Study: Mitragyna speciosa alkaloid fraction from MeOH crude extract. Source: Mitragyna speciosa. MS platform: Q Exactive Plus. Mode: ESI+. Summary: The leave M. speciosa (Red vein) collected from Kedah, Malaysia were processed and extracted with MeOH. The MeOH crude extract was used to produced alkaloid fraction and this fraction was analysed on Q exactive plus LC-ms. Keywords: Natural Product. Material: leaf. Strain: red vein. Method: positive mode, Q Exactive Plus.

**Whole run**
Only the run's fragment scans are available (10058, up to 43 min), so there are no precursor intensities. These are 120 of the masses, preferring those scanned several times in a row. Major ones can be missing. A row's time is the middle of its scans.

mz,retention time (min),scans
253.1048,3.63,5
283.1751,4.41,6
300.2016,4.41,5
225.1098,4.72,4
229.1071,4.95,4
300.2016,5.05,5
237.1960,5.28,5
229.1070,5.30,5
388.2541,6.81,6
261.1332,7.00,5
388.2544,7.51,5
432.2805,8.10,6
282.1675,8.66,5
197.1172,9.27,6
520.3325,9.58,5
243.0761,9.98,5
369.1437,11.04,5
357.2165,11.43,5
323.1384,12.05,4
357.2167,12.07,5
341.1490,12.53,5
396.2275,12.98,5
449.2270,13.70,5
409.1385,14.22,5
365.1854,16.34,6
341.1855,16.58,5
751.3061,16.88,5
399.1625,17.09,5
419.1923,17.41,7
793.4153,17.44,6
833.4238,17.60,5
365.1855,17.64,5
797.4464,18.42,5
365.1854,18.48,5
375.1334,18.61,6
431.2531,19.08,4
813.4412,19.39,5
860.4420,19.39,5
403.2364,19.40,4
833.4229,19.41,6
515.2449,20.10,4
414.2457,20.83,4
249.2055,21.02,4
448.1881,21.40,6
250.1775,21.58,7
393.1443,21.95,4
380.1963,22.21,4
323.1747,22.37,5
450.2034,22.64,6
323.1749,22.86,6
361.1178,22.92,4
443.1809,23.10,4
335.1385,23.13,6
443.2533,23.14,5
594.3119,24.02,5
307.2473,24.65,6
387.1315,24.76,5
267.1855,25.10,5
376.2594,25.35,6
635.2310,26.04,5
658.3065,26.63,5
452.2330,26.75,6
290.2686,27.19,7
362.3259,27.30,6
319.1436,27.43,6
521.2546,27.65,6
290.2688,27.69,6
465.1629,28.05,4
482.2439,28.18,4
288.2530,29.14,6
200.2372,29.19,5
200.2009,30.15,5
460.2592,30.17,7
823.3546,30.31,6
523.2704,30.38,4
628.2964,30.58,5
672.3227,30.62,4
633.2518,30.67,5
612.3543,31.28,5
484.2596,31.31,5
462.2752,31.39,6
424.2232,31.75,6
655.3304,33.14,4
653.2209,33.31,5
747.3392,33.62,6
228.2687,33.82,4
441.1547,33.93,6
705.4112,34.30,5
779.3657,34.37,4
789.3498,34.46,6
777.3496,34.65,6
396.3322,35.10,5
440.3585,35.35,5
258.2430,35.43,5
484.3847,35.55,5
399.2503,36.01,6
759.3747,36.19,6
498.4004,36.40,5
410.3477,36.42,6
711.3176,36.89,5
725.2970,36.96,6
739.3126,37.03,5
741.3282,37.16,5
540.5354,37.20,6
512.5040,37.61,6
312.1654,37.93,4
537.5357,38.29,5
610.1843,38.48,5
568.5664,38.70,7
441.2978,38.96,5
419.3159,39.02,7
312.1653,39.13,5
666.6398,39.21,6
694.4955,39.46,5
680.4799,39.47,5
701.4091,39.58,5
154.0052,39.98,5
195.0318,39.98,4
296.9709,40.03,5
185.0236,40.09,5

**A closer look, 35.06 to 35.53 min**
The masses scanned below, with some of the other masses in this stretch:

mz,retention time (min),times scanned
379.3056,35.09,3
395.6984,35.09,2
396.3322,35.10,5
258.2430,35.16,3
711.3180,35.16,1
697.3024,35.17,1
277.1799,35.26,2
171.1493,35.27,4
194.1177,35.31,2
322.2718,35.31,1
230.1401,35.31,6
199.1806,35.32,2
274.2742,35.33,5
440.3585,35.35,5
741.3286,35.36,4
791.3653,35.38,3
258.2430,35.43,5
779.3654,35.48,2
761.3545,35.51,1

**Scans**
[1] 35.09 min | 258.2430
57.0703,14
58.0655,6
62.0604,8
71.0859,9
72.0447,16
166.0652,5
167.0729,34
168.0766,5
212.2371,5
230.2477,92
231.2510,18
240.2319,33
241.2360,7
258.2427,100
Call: Fragment formulas: 240.2319 C15H30NO+, 230.2477 C14H32NO+. Likely formula C15H31NO2 ([M+H]+, ion C15H32NO2+). (p = 0.90).
Chance of each structure for C15H31NO2 [M+H]+:
  CCCCCCCCCCCCN(C=O)CCO (in silico), p=0.20
  other, p=0.80

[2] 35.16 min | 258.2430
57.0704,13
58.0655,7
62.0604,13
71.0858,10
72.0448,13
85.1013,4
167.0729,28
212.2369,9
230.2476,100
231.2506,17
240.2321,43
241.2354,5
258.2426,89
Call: Peaks explained: 240.2321 C15H30NO+, 230.2476 C14H32NO+, 62.0604 C2H8NO+, 57.0704 C4H9+. Likely formula C15H31NO2 ([M+H]+, ion C15H32NO2+). (p = 0.91). Class: Carboxylic acids and derivatives.
Chance of each structure for C15H31NO2 [M+H]+:
  CCCCCCCCCCCCN(C=O)CCO (in silico), p=0.20
  other, p=0.80

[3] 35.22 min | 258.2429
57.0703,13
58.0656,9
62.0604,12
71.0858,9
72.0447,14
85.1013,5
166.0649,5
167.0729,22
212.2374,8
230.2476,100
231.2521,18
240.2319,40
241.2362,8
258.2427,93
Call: Fragment formulas: 240.2319 C15H30NO+, 230.2476 C14H32NO+, 72.0447 C3H6NO+, 62.0604 C2H8NO+, 58.0656 C3H8N+, 57.0703 C4H9+. Likely formula C15H31NO2 ([M+H]+, ion C15H32NO2+). (p = 0.92). Class: Carboxylic acids and derivatives.
Chance of each structure for C15H31NO2 [M+H]+:
  CCCCCCCCCCCCN(C=O)CCO (in silico), p=0.20
  other, p=0.80

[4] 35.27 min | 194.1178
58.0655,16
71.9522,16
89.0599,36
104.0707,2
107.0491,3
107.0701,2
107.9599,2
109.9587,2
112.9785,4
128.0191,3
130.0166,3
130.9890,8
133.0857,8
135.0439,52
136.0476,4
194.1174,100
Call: The ion is C11H16NO2+. (p = 1.00).
Chance of each structure for C11H16NO2 [M]+:
  (4-carboxyphenyl)methyl-trimethylazanium, C[N+](C)(C)Cc1ccc(C(=O)O)cc1, p=0.23
  other, p=0.77

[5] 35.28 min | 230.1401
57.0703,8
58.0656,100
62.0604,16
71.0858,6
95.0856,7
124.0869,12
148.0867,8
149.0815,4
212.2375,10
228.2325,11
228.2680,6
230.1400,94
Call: Best ion formula, uncertain: C12H16N5+. (p = 0.64).
Chance of each structure for C12H15N5 [M+H]+:
  Cc1cc(C)nc(Nc2nc(C)cc(C)n2)n1, p=0.12
  Cc1cc(Nc2cc(C)nc(C)n2)nc(C)n1, p=0.12
  Cc1cc(Nc2nc(C)cc(C)n2)nc(C)n1 (in silico), p=0.04
  other, p=0.72

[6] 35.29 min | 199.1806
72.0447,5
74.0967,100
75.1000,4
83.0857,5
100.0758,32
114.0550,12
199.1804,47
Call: Likely formula C11H22N2O ([M+H]+, ion C11H23N2O+). (p = 0.95). Class: Organic carbonic acids and derivatives.
Chance of each structure for C11H22N2O [M+H]+:
  3-cyclohexyl-1,1-diethylurea, CCN(CC)C(=O)NC1CCCCC1, p=0.20
  other, p=0.80

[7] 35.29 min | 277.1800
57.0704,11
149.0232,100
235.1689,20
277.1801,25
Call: Neutral losses: C2H2O to 235.1689. Fragments: 235.1689 C15H23O2+, 149.0232 C8H5O3+, 57.0704 C4H9+. Best ion formula, uncertain: C17H25O3+. (p = 0.81)

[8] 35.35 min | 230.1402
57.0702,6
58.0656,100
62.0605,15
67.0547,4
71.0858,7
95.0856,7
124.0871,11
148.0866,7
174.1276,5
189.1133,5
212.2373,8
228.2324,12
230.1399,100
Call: Assigned product ions: 124.0871 C6H10N3+, 71.0858 C5H11+, 58.0656 C3H8N+. Best ion formula, uncertain: C12H16N5+. (p = 0.64).
Chance of each structure for C12H15N5 [M+H]+:
  Cc1cc(C)nc(Nc2nc(C)cc(C)n2)n1, p=0.12
  Cc1cc(Nc2cc(C)nc(C)n2)nc(C)n1, p=0.12
  Cc1cc(Nc2nc(C)cc(C)n2)nc(C)n1 (in silico), p=0.04
  other, p=0.72

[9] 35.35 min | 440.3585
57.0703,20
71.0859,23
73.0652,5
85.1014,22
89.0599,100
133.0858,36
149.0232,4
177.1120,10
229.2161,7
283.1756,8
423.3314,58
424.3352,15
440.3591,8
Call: Neutral losses: NH3 to 423.3314. Peaks explained: 423.3314 C22H47O7+, 89.0599 C4H9O2+. Tentatively CCCCCCCCCCOCCOCCOCCOCCOCCOCCO or a related isomer (C22H46O7, [M+NH4]+). (p = 0.63) Class: Organooxygen compounds.

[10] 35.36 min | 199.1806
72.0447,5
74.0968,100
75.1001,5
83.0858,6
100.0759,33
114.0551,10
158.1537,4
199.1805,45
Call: Fragment formulas: 100.0759 C5H10NO+, 83.0858 C6H11+, 74.0968 C4H12N+. Likely formula C11H22N2O ([M+H]+, ion C11H23N2O+). (p = 0.94). Class: Organic carbonic acids and derivatives.
Chance of each structure for C11H22N2O [M+H]+:
  3-cyclohexyl-1,1-diethylurea, CCN(CC)C(=O)NC1CCCCC1, p=0.20
  other, p=0.80

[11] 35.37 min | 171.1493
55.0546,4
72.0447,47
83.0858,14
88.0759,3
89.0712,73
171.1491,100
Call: Peaks explained: 89.0712 C3H9N2O+, 88.0759 C4H10NO+, 83.0858 C6H11+, 72.0447 C3H6NO+, 55.0546 C4H7+. Likely formula C9H18N2O ([M+H]+, ion C9H19N2O+). (p = 0.90).
Chance of each structure for C9H18N2O [M+H]+:
  3-Cyclohexyl-1,1-dimethylurea, CN(C)C(=O)NC1CCCCC1, p=0.14
  other, p=0.86

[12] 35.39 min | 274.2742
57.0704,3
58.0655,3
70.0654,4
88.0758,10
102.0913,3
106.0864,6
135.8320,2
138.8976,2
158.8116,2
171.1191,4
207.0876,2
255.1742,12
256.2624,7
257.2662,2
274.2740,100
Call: Fragment formulas: 256.2624 C16H34NO+, 106.0864 C4H12NO2+, 88.0758 C4H10NO+, 70.0654 C4H8N+, 58.0655 C3H8N+, 57.0704 C4H9+. The ion is C16H36NO2+. (p = 1.00)

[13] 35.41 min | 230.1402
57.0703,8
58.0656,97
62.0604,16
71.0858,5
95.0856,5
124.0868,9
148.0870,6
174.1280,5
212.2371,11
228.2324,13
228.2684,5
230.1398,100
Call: Fragments: 148.0870 C8H10N3+, 124.0868 C6H10N3+, 95.0856 C7H11+, 71.0858 C5H11+, 58.0656 C3H8N+, 57.0703 C4H9+. Best ion formula, uncertain: C12H16N5+. (p = 0.64).
Chance of each structure for C12H15N5 [M+H]+:
  Cc1cc(C)nc(Nc2nc(C)cc(C)n2)n1, p=0.12
  Cc1cc(Nc2cc(C)nc(C)n2)nc(C)n1, p=0.12
  Cc1cc(Nc2nc(C)cc(C)n2)nc(C)n1 (in silico), p=0.04
  other, p=0.72

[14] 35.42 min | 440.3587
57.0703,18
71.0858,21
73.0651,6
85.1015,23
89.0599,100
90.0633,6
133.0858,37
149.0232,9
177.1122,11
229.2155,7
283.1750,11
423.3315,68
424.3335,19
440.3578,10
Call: Neutral losses: NH3 to 423.3315. Tentatively CCCCCCCCCCOCCOCCOCCOCCOCCOCCO or a related isomer (C22H46O7, [M+NH4]+). (p = 0.63) Class: Organooxygen compounds.

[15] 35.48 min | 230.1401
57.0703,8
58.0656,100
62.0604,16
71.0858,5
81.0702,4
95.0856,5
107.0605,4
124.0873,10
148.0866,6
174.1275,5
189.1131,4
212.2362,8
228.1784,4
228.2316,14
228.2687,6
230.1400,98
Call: Best ion formula, uncertain: C12H16N5+. (p = 0.64).
Chance of each structure for C12H15N5 [M+H]+:
  Cc1cc(C)nc(Nc2nc(C)cc(C)n2)n1, p=0.12
  Cc1cc(Nc2cc(C)nc(C)n2)nc(C)n1, p=0.12
  Cc1cc(Nc2nc(C)cc(C)n2)nc(C)n1 (in silico), p=0.04
  other, p=0.72

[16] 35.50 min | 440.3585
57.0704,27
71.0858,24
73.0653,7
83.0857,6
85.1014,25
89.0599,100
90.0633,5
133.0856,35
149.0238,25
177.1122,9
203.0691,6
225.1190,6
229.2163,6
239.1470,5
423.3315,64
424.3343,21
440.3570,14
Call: Neutral losses: NH3 to 423.3315. Assigned product ions: 423.3315 C22H47O7+, 133.0856 C6H13O3+, 89.0599 C4H9O2+, 85.1014 C6H13+, 71.0858 C5H11+, 57.0704 C4H9+. Tentatively CCCCCCCCCCOCCOCCOCCOCCOCCOCCO or a related isomer (C22H46O7, [M+NH4]+). (p = 0.61) Class: Organooxygen compounds.

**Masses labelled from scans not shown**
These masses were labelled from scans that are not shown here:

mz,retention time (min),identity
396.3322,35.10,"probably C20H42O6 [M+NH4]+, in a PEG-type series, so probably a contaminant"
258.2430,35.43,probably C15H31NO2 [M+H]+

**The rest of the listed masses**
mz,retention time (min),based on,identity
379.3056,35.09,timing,"probably [M+H]+ of the molecule that gives 396.3322 (C20H42O6), in a PEG-type series, so probably a contaminant"
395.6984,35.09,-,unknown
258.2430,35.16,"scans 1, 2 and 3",probably C15H31NO2 [M+H]+
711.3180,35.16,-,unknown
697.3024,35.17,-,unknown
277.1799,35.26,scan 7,tentatively C17H25O3+
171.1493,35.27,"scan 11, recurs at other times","probably C9H18N2O [M+H]+ (perhaps background, or a peak's tail)"
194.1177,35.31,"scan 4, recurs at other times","C11H16NO2+ (perhaps background, or a peak's tail)"
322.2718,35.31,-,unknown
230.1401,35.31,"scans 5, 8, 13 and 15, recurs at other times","tentatively C12H16N5+ (perhaps background, or a peak's tail)"
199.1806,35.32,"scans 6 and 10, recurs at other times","probably C11H22N2O [M+H]+ (perhaps background, or a peak's tail)"
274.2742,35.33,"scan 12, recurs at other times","C16H36NO2+ (perhaps background, or a peak's tail)"
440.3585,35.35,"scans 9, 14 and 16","tentatively CCCCCCCCCCOCCOCCOCCOCCOCCOCCO or an isomer, C22H46O7 [M+NH4]+, usually a lab contaminant"
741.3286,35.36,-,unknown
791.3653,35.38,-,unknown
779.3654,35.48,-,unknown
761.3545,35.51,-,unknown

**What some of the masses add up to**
- At 35.10 min, 2 masses probably come from one molecule, C20H42O6, in a PEG-type series, so probably a contaminant: 396.3322 [M+NH4]+ and 379.3056 [M+H]+.